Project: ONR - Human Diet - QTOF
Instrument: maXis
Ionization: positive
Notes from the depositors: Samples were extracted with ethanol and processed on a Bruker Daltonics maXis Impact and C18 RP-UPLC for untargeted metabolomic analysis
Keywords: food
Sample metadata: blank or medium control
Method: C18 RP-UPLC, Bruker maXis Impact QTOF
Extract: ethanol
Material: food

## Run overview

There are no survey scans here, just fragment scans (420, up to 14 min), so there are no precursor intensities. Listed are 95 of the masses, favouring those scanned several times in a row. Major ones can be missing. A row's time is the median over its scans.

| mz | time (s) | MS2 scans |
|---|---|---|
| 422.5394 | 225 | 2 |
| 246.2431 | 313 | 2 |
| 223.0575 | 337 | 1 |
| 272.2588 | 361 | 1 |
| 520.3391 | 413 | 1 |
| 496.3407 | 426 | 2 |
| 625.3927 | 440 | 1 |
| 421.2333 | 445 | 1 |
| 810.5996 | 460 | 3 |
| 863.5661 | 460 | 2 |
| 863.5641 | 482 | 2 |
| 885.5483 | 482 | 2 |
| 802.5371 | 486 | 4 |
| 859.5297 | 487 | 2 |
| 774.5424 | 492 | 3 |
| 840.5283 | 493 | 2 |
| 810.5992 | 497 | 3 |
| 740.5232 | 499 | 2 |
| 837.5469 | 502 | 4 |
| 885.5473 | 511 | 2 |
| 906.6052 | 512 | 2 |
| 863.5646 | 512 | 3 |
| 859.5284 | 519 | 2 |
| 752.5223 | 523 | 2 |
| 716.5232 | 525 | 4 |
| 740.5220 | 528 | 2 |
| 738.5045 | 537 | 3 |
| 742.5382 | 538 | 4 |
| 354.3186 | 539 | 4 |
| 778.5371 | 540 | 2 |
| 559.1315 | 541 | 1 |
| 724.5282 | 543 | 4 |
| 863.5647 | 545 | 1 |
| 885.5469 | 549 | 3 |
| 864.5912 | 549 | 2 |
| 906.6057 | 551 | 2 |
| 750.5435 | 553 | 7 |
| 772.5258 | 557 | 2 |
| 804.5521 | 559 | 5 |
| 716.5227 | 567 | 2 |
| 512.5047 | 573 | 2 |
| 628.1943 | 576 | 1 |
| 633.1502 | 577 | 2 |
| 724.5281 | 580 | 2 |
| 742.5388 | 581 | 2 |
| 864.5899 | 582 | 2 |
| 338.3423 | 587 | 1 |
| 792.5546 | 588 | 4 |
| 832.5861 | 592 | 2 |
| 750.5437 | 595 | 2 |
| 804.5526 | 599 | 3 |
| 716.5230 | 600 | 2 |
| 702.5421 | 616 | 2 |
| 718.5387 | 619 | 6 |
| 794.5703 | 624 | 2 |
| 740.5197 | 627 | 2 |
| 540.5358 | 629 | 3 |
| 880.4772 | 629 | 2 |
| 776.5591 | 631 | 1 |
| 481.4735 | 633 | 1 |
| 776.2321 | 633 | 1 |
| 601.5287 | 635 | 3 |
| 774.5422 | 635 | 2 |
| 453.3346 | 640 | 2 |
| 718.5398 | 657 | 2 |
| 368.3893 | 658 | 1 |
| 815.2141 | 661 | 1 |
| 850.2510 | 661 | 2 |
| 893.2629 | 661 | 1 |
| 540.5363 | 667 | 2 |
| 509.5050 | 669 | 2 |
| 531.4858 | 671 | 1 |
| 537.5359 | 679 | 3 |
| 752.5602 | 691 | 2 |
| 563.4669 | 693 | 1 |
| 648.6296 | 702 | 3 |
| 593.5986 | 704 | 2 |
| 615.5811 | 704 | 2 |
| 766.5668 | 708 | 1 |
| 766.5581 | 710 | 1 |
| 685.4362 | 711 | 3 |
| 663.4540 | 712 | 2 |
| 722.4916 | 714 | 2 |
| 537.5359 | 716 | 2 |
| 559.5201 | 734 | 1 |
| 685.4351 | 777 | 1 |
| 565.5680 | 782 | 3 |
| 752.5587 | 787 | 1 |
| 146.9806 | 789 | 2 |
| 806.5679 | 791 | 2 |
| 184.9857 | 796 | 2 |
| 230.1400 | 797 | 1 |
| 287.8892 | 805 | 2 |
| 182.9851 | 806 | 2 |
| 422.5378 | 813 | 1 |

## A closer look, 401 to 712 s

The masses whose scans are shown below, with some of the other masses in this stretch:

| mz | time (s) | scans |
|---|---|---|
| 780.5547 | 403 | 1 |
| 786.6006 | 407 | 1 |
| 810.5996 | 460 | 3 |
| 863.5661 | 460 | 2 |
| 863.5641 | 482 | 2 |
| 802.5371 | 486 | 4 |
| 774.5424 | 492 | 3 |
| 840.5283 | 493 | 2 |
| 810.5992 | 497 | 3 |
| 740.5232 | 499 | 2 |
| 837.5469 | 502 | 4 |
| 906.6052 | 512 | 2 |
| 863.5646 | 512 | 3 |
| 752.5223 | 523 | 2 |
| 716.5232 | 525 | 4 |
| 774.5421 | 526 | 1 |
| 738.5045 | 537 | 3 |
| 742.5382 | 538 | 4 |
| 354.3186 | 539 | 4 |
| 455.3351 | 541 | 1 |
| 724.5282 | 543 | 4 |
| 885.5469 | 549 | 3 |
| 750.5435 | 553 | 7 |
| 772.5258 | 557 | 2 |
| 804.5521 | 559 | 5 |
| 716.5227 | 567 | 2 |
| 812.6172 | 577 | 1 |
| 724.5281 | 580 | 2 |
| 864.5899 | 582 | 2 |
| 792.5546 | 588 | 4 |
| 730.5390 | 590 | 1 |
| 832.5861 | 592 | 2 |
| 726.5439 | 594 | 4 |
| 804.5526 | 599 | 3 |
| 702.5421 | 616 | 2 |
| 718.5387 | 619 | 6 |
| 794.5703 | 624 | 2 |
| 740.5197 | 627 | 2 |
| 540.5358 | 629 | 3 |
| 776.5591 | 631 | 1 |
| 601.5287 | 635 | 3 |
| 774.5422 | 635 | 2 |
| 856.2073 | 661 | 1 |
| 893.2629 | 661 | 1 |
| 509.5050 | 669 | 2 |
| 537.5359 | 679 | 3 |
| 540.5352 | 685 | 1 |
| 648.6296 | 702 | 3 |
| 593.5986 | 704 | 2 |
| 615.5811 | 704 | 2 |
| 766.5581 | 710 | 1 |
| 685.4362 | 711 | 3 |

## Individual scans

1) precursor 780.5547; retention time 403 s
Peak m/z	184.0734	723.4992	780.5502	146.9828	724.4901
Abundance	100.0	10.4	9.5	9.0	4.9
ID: C44H79NO8P+; most likely C44H78NO8P as [M+H]+. No structure assigned. Likely class: Glycerophospholipids.

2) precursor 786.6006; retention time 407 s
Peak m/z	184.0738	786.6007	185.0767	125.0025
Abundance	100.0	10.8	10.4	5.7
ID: Ion formula C44H85NO8P+; adduct and structure open. Likely class: Glycerophospholipids.

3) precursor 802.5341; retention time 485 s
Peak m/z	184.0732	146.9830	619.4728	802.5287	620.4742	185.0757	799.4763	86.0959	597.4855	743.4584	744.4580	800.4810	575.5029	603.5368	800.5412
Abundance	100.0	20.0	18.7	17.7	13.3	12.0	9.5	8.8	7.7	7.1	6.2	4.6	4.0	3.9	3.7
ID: Ion formula C44H78NNaO8P+; adduct and structure open. Likely class: Glycerophospholipids.

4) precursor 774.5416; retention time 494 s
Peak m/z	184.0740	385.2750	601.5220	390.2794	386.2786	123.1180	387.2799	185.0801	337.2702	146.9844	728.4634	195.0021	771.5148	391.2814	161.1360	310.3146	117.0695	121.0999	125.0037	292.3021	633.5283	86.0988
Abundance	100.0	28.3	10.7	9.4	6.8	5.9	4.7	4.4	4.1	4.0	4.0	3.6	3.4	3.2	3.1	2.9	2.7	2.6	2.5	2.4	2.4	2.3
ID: Best ion formula, uncertain: C45H77NO7P+.

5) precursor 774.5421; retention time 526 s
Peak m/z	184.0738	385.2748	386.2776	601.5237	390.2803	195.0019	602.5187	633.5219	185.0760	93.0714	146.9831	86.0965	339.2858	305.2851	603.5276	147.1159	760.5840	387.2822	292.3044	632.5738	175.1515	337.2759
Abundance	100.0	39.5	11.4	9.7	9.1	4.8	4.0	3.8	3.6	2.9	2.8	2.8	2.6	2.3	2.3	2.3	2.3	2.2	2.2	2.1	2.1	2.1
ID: Ion formula C45H77NO7P+; adduct and structure open. Likely class: Glycerophospholipids.

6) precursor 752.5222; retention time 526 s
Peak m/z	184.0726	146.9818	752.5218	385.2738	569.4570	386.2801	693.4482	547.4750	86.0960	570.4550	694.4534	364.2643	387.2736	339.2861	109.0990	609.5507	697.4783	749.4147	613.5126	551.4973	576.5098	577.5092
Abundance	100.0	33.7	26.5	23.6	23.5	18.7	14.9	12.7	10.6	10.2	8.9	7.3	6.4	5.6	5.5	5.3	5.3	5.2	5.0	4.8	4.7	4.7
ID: Ion formula C40H76NNaO8P+; adduct and structure open. Likely class: Glycerophospholipids.

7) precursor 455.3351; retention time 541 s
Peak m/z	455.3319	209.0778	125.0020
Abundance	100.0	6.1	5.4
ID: C24H48NaO6+; most likely C24H48O6 as [M+Na]+. No structure assigned. Likely class: Glycerolipids. Another ion of the same compound would help confirm this.

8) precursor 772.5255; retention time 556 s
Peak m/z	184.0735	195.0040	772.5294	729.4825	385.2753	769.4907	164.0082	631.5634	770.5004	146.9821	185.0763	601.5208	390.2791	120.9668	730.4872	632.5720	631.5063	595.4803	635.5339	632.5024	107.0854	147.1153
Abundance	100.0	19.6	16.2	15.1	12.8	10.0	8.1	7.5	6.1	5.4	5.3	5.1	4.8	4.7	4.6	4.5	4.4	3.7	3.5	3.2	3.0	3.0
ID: Ion formula C43H76NNaO7P+; adduct and structure open. Likely class: Glycerophospholipids. Another ion of the same compound would help confirm this.

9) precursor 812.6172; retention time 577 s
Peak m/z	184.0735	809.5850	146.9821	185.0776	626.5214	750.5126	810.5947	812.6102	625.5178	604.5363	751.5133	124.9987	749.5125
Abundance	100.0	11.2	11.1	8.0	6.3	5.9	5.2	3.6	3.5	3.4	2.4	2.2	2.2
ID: Tentatively the lipid PC 38:3 (C46H86NO8P, [M+H]+). This spectrum alone may not be enough to confirm it.

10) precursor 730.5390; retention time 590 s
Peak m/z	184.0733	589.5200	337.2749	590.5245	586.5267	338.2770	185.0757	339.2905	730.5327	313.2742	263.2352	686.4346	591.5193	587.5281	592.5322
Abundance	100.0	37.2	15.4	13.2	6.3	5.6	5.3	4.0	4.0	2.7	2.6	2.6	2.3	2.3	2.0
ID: Ion formula C40H77NO8P+; adduct and structure open. Likely class: Glycerophospholipids.

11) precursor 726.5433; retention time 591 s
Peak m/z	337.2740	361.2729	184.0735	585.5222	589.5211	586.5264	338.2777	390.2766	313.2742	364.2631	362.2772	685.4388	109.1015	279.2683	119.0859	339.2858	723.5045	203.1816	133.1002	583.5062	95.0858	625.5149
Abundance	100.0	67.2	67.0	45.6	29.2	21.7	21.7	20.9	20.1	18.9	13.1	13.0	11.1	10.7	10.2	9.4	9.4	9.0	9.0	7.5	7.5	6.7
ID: Ion formula C41H77NO7P+; adduct and structure open. Likely class: Glycerophospholipids.

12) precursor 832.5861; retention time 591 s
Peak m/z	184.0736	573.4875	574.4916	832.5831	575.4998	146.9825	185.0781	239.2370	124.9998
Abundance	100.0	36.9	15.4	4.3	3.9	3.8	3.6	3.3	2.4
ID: C48H83NO8P+; most likely C48H82NO8P as [M+H]+. No structure assigned. Likely class: Glycerophospholipids.

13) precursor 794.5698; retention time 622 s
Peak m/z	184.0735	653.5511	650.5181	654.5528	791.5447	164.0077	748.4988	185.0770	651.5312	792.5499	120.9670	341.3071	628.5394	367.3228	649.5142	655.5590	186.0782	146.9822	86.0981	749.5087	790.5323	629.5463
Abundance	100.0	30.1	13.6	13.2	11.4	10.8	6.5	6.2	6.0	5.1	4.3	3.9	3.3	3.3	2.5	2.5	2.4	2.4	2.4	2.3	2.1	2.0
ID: Ion formula C45H81NO8P+; adduct and structure open. Likely class: Glycerophospholipids.

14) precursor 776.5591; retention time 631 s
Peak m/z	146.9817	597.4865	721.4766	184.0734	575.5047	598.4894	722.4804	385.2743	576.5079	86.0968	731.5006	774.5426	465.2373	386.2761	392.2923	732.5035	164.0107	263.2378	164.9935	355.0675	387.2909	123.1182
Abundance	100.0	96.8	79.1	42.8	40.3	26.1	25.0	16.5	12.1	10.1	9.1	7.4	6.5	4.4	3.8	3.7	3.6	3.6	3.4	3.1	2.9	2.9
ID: Best ion formula, uncertain: C45H79NO7P+.

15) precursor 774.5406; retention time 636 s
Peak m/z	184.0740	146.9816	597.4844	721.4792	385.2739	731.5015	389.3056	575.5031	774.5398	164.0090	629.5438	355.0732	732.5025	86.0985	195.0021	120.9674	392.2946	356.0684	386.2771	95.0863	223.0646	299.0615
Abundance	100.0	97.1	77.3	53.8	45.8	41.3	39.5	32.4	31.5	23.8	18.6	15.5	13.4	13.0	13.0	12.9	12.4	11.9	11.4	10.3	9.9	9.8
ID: Best ion formula, uncertain: C43H78NNaO7P+. Another ion of the same compound would help confirm this.

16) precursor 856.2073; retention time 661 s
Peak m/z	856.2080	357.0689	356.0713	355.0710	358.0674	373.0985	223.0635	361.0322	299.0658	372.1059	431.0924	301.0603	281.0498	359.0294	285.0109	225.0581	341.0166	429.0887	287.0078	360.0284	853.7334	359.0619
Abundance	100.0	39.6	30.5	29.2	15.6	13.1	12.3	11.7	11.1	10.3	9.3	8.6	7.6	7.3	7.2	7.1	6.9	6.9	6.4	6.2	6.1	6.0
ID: Unassigned.

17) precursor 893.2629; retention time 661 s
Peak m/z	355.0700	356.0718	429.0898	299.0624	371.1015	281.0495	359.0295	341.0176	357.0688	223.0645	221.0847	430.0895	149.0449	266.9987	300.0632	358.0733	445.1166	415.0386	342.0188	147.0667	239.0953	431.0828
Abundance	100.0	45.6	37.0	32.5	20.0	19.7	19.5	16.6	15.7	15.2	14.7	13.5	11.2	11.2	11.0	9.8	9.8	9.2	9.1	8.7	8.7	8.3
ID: Unassigned.

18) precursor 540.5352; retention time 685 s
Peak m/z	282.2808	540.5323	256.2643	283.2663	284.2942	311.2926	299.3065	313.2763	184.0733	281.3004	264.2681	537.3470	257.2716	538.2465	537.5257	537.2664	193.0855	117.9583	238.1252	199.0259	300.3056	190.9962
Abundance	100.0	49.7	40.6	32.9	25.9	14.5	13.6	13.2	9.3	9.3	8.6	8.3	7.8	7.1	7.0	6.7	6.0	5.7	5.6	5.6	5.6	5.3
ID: Best ion formula, uncertain: C34H70NO3+. This spectrum alone may not be enough to confirm it.

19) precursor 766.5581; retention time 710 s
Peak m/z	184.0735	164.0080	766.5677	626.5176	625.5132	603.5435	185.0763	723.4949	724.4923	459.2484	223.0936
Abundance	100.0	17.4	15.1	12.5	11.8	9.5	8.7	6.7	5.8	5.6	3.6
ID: Best ion formula, uncertain: C40H81NO10P+. Likely class: Glycerophospholipids. Another ion of the same compound would help confirm this.

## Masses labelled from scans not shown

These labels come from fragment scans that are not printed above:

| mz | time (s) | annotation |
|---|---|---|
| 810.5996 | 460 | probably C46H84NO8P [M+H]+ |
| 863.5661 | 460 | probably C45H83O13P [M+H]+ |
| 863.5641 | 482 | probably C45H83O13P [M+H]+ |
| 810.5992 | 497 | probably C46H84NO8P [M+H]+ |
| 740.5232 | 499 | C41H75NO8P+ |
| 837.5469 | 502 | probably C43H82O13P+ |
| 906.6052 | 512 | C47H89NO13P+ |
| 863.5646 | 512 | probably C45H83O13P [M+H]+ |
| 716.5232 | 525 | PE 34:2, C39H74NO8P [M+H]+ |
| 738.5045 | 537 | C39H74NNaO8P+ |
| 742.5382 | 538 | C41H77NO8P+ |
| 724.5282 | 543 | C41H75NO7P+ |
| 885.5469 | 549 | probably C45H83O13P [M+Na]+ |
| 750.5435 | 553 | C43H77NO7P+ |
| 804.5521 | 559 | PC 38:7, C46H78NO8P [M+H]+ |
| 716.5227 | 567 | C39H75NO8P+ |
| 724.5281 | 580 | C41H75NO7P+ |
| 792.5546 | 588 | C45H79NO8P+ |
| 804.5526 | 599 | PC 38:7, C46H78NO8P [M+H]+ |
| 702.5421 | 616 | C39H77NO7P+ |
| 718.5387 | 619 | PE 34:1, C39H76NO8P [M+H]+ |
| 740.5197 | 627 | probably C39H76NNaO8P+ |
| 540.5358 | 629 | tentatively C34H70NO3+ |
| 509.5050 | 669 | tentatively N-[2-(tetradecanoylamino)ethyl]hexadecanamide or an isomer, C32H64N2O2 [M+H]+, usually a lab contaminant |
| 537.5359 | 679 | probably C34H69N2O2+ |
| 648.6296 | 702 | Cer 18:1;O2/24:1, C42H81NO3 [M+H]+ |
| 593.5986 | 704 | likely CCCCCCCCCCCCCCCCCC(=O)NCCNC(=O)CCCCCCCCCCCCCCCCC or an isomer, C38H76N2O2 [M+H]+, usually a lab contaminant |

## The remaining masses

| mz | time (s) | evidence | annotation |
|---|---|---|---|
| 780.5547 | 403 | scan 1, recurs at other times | probably C44H78NO8P [M+H]+ (perhaps background, or a peak's tail) |
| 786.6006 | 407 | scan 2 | C44H85NO8P+ |
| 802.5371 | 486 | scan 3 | C44H78NNaO8P+ |
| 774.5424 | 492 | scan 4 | tentatively C45H77NO7P+ |
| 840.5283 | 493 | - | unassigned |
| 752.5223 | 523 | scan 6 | C40H76NNaO8P+ |
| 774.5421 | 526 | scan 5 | C45H77NO7P+ |
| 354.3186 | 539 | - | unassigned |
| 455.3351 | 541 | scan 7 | probably C24H48O6 [M+Na]+ |
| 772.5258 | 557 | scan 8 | probably C43H76NNaO7P+ |
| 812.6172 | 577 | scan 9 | tentatively PC 38:3, C46H86NO8P [M+H]+ |
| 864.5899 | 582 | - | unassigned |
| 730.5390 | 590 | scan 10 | C40H77NO8P+ |
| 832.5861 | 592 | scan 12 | probably C48H82NO8P [M+H]+ |
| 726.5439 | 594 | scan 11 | C41H77NO7P+ |
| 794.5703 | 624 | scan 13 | C45H81NO8P+ |
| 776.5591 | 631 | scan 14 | tentatively C45H79NO7P+ |
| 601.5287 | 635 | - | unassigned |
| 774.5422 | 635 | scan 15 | tentatively C43H78NNaO7P+ |
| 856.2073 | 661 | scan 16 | unassigned |
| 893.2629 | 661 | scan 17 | unassigned |
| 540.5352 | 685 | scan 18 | tentatively C34H70NO3+ |
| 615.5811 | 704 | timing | probably [M+Na]+ of the molecule that gives 593.5986 (C38H76N2O2), usually a lab contaminant |
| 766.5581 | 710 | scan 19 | tentatively C40H81NO10P+ |
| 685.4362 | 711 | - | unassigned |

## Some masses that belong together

- At 704 s, 2 masses probably come from one molecule, likely CCCCCCCCCCCCCCCCCC(=O)NCCNC(=O)CCCCCCCCCCCCCCCCC or an isomer (C38H76N2O2), usually a lab contaminant: 593.5986 [M+H]+ and 615.5811 [M+Na]+.